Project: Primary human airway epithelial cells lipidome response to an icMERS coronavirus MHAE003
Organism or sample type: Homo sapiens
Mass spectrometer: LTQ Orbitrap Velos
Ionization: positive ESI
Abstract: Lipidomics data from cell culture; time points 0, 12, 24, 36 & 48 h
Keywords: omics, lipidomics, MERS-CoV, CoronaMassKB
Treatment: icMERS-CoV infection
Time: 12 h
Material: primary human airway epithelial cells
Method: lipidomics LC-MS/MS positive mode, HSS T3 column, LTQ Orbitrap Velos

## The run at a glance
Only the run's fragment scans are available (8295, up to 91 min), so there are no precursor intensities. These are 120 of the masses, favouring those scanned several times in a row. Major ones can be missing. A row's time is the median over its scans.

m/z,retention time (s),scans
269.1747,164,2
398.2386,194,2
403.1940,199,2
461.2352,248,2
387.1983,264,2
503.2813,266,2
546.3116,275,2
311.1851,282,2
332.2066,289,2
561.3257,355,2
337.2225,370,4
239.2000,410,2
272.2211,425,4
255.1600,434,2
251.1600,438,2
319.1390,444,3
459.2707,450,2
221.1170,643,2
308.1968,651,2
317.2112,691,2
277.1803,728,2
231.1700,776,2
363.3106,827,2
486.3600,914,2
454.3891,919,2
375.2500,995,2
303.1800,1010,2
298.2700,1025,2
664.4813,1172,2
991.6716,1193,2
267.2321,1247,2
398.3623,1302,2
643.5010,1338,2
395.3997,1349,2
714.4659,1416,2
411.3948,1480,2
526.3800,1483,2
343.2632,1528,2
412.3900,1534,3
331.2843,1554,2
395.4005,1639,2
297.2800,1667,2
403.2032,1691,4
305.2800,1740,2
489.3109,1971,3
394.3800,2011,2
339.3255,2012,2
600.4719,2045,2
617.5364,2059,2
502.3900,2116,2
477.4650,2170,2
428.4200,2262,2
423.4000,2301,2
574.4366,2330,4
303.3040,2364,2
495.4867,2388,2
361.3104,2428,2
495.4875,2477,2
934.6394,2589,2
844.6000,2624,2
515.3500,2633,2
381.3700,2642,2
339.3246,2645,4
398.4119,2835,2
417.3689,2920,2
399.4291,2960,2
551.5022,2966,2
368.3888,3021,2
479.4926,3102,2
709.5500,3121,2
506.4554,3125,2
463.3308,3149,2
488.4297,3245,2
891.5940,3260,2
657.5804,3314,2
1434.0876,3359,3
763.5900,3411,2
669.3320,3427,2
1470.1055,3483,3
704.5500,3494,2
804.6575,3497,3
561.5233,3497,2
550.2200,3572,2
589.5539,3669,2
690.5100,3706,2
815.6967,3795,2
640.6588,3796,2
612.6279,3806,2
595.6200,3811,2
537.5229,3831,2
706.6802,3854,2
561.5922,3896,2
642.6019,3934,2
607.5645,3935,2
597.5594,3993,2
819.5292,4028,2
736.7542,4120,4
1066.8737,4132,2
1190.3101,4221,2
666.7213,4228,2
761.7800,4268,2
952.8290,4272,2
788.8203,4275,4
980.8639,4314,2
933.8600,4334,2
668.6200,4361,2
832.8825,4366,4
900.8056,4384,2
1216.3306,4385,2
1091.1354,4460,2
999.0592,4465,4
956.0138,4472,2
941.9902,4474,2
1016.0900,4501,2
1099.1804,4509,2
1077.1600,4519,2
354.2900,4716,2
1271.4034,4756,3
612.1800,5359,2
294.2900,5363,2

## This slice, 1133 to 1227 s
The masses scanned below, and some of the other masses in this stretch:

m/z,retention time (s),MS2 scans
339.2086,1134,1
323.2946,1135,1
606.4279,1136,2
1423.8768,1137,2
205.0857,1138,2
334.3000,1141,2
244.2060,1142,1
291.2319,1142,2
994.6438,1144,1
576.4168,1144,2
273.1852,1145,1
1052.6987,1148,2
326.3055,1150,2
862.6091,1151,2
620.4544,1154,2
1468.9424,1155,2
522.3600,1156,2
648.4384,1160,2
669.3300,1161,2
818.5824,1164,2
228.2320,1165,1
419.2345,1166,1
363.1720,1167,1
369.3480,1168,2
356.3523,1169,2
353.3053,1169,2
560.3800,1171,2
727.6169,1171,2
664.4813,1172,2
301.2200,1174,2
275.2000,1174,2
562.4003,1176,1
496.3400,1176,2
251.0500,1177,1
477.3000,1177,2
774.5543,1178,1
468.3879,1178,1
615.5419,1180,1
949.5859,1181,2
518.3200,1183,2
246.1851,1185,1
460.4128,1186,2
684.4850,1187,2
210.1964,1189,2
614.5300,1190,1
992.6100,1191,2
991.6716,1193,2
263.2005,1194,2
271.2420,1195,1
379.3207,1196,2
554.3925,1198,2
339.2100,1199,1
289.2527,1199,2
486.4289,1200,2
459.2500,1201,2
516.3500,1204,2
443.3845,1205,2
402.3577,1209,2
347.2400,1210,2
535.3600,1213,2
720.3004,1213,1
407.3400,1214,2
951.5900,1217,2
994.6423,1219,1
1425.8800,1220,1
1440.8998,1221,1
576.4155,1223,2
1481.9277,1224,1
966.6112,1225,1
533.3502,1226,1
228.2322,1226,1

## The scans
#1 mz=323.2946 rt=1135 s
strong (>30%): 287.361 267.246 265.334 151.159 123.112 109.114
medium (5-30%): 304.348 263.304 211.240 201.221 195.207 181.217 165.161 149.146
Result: Best ion formula, uncertain: C21H39O2+. This scan alone may not settle the call. Much of the strong signal is not assigned to this ion.

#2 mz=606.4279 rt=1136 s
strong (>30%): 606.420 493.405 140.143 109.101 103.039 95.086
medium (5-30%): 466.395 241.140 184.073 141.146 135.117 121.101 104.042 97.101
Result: By mass alone: 140.143 C9H18N+, 135.117 C10H15+, 121.101 C9H13+, 109.101 C8H13+, 103.039 C4H7O3+, 97.101 C7H13+, 95.086 C7H11+.

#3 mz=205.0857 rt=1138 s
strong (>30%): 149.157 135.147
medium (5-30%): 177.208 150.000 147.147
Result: Ion formula C12H13O3+; adduct and structure open. This scan alone may not settle the call. Much of the strong signal is not assigned to this ion.

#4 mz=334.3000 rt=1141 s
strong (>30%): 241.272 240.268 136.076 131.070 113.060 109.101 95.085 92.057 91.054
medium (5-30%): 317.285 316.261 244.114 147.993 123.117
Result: By mass alone: 123.117 C9H15+, 109.101 C8H13+, 95.085 C7H11+, 91.054 C7H7+. Possible markers: 91.054 (benzyl or tropylium).

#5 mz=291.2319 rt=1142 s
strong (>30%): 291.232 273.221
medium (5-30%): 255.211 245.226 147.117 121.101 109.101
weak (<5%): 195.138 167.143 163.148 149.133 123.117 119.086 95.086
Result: Likely formula C19H30O2 ([M+H]+, ion C19H31O2+). Estimated probability 0.98.
Peaks:
  95.086 = C7H11+
  109.101 = C8H13+
  119.086 = C9H11+
  121.101 = C9H13+
  123.117 = C9H15+
  147.117 = C11H15+
  149.133 = C11H17+
  163.148 = C12H19+
  167.143 = C11H19O+
  195.138 = C12H19O2+ loss of C7H12
  245.226 = C18H29+ loss of CH2O2
  255.211 = C19H27+ loss of 2 H2O
  273.221 = C19H29O+ loss of H2O
  291.232 = C19H31O2+ precursor

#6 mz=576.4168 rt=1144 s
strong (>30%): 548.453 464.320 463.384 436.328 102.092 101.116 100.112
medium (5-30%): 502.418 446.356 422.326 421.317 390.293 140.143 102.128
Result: Mass differences fit C2H2O3 to 502.418. By mass alone: 140.143 C9H18N+, 102.128 C6H16N+, 100.112 C6H14N+.

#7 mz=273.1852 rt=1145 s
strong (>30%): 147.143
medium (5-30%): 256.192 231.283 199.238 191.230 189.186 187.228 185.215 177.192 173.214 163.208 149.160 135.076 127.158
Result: Best ion formula, uncertain: C18H25O2+. This scan alone may not settle the call. Much of the strong signal is not assigned to this ion.

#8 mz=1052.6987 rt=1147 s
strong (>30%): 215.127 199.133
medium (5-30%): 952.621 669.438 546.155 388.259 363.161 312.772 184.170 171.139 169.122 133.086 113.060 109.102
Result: By mass alone: 171.139 C10H19O2+, 109.102 C8H13+.

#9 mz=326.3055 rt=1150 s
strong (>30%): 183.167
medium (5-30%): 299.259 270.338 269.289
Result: Ion formula C20H40NO2+; adduct and structure open. Much of the strong signal is not assigned to this ion.

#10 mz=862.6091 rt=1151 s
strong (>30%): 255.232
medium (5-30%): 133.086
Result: Likely CCCCCCCCCCCCCC(=O)OCCOCCOCCOCCOCCOCCOCCOCCOCCOCCOCCOCCOCCOCCO or a close isomer (C42H84O16, [M+NH4]+). Estimated probability 0.76. Likely class: Fatty Acyls.
Peaks:
  133.086 = C6H13O3+
  255.232 = C16H31O2+

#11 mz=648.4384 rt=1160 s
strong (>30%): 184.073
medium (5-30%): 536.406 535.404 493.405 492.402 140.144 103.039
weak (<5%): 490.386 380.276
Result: By mass alone: 140.144 C9H18N+, 103.039 C4H7O3+.

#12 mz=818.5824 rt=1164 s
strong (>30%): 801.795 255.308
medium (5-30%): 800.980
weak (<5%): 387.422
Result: Ion formula C40H84NO15+; adduct and structure open. This scan alone may not settle the call. Much of the strong signal is not assigned to this ion.

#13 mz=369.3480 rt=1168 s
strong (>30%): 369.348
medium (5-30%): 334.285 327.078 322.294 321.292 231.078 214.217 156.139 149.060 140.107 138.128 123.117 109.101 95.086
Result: By mass alone: 156.139 C9H18NO+, 138.128 C9H16N+, 123.117 C9H15+, 109.101 C8H13+, 95.086 C7H11+.

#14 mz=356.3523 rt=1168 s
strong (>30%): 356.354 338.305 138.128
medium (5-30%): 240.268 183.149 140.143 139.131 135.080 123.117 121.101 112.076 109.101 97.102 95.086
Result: Best ion formula, uncertain: C22H46NO2+. This scan alone may not settle the call. Estimated probability 0.80.
Peaks:
  95.086 = C7H11+
  97.102 = C7H13+
  109.101 = C8H13+
  112.076 = C6H10NO+
  121.101 = C9H13+
  123.117 = C9H15+
  138.128 = C9H16N+
  140.143 = C9H18N+
  240.268 = C16H34N+
  356.354 = C22H46NO2+ precursor

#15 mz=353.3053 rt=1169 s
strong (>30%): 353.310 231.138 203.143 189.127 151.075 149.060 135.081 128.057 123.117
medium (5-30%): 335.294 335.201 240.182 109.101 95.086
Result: Likely formula C22H40O3 ([M+H]+, ion C22H41O3+).

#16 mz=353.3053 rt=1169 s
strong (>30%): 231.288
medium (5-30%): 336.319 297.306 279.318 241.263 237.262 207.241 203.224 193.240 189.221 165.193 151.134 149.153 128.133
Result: Best ion formula, uncertain: C22H41O3+. This scan alone may not settle the call.

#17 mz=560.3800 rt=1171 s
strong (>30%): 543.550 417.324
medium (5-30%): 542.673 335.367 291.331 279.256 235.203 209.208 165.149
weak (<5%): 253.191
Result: Best ion formula, uncertain: C29H54NO9+. This scan alone may not settle the call. Much of the strong signal is not assigned to this ion.

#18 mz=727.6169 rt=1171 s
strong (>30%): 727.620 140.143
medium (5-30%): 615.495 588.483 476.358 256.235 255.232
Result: By mass alone: 140.143 C9H18N+. Ranked ion formulas (unconfirmed): C42H83N2O7+, score 0.10.

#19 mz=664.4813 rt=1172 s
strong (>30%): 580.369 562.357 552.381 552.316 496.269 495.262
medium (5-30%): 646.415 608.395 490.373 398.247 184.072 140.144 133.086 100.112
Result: By mass alone: 140.144 C9H18N+, 133.086 C6H13O3+, 100.112 C6H14N+.

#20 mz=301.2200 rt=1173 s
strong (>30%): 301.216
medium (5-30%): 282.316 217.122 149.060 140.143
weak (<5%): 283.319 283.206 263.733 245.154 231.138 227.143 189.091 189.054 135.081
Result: Not annotated.

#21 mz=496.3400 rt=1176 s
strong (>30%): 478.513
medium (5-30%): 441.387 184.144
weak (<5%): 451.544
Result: Ion formula C24H51NO7P+; adduct and structure open. This scan alone may not settle the call. Much of the strong signal is not assigned to this ion.

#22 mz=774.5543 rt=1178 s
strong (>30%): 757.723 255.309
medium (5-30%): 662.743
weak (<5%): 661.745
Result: Ion formula C38H80NO14+; adduct and structure open. This scan alone may not settle the call. Much of the strong signal is not assigned to this ion.

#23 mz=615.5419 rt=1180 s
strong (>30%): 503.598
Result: Reads as inorganic or metal-containing ion. Estimated probability 0.65.

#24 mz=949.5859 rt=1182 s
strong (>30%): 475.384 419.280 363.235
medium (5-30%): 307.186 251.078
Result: Best ion formula, uncertain: C56H87O8P2+. This scan alone may not settle the call. Estimated probability 0.74.
Candidates for C28H43O4P [2M+H]+, with the chance of each:
  bis(2,4-ditert-butylphenyl) hydrogen phosphate, CC(C)(C)c1ccc(OP(=O)(O)Oc2ccc(C(C)(C)C)cc2C(C)(C)C)c(C(C)(C)C)c1 (29%)
  bis(2,6-ditert-butylphenyl) hydrogen phosphate, CC(C)(C)c1cccc(C(C)(C)C)c1OP(=O)(O)Oc1c(C(C)(C)C)cccc1C(C)(C)C (3%)
  other (68%)
Peaks:
  419.280 = C25H39O5+

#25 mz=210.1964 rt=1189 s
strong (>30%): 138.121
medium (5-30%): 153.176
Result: Ion formula C12H24N3+; adduct and structure open. This scan alone may not settle the call. Much of the strong signal is not assigned to this ion.

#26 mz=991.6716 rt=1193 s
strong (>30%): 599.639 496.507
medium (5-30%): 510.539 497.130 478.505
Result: Ion formula C48H101N2O14P2+; adduct and structure open. This scan alone may not settle the call. Estimated probability 0.97.
Peaks:
  496.507 = C32H66NO2+

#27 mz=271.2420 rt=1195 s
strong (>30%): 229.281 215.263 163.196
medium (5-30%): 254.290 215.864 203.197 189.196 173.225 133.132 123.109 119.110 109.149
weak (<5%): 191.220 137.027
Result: Best ion formula, uncertain: C20H31+. This scan alone may not settle the call. Much of the strong signal is not assigned to this ion.

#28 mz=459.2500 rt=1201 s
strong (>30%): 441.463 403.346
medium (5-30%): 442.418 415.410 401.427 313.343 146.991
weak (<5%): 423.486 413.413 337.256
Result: Best ion formula, uncertain: C21H41NaO7P+. This scan alone may not settle the call. Much of the strong signal is not assigned to this ion.

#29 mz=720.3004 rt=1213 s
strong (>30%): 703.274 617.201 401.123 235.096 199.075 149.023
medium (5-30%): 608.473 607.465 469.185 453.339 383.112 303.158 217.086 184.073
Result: Best ion formula, uncertain: C39H46NO12+. Estimated probability 0.69.
Peaks:
  149.023 = C8H5O3+
  199.075 = C13H11O2+
  217.086 = C13H13O3+
  235.096 = C13H15O4+
  303.158 = C18H23O4+
  383.112 = C21H19O7+
  401.123 = C21H21O8+
  469.185 = C26H29O8+
  617.201 = C34H33O11+
  703.274 = C39H43O12+ loss of NH3

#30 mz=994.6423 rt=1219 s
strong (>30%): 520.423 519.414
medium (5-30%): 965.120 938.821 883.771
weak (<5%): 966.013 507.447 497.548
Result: Best ion formula, uncertain: C46H84N13O11+.

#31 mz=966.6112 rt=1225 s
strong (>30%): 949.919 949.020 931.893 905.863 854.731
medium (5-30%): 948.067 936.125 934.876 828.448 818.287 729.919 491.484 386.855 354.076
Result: Best ion formula, uncertain: C56H90NO8P2+. Another ion of the same compound would help confirm this. Much of the strong signal is not assigned to this ion.

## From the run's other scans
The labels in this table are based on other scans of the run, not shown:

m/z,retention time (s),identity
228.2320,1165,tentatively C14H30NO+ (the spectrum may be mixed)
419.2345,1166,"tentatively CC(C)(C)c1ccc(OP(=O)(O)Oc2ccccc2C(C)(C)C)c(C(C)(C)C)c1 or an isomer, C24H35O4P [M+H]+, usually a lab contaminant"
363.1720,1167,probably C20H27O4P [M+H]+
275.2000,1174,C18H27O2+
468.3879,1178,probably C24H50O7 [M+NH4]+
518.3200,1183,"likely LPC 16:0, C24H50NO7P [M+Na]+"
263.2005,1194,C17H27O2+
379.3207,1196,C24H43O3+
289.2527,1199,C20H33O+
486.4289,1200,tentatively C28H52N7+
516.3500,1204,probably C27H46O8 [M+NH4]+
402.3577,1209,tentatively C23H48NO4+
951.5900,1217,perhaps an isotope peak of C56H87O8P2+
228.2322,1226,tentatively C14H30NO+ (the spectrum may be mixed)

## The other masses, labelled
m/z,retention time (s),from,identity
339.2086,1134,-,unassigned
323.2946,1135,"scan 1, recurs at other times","tentatively C21H39O2+ (the spectrum may be mixed) (perhaps background, or a peak's tail)"
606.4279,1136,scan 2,unassigned
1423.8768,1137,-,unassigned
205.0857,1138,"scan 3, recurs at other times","probably C12H13O3+ (the spectrum may be mixed) (perhaps background, or a peak's tail)"
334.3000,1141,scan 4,unassigned
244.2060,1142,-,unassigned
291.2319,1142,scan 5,probably C19H30O2 [M+H]+
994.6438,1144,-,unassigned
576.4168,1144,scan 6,unassigned
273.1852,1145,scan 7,tentatively C18H25O2+ (the spectrum may be mixed)
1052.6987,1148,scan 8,unassigned
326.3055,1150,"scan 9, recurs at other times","probably C20H40NO2+ (the spectrum may be mixed) (perhaps background, or a peak's tail)"
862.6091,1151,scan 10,"likely CCCCCCCCCCCCCC(=O)OCCOCCOCCOCCOCCOCCOCCOCCOCCOCCOCCOCCOCCOCCO or an isomer, C42H84O16 [M+NH4]+, usually a lab contaminant"
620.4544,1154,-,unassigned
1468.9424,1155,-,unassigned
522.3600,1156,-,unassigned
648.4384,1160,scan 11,unassigned
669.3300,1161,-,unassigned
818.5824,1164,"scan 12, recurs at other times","probably C40H84NO15+ (the spectrum may be mixed) (perhaps background, or a peak's tail)"
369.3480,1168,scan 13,unassigned
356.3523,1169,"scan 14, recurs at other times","tentatively C22H46NO2+ (perhaps background, or a peak's tail)"
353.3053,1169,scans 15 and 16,probably C22H40O3 [M+H]+
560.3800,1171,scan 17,tentatively C29H54NO9+ (the spectrum may be mixed)
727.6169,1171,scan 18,unassigned
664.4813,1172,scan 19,unassigned
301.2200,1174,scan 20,unassigned
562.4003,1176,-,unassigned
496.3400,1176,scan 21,probably C24H51NO7P+ (the spectrum may be mixed)
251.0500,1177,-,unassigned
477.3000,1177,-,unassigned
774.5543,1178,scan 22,probably C38H80NO14+ (the spectrum may be mixed)
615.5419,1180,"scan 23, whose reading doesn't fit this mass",unassigned
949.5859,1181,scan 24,tentatively C56H87O8P2+
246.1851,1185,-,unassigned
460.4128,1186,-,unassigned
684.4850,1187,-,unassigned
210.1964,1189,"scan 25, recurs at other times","probably C12H24N3+ (the spectrum may be mixed) (perhaps background, or a peak's tail)"
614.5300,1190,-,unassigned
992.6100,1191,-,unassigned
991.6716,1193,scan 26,probably C48H101N2O14P2+
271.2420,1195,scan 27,tentatively C20H31+ (the spectrum may be mixed)
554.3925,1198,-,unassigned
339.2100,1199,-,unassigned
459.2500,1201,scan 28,tentatively C21H41NaO7P+ (the spectrum may be mixed)
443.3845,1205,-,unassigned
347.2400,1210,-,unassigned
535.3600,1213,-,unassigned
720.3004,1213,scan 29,tentatively C39H46NO12+
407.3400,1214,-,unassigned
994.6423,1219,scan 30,tentatively C46H84N13O11+
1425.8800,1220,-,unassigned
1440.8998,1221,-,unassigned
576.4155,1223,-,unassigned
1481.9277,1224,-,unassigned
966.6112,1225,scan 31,tentatively C56H90NO8P2+ (the spectrum may be mixed)
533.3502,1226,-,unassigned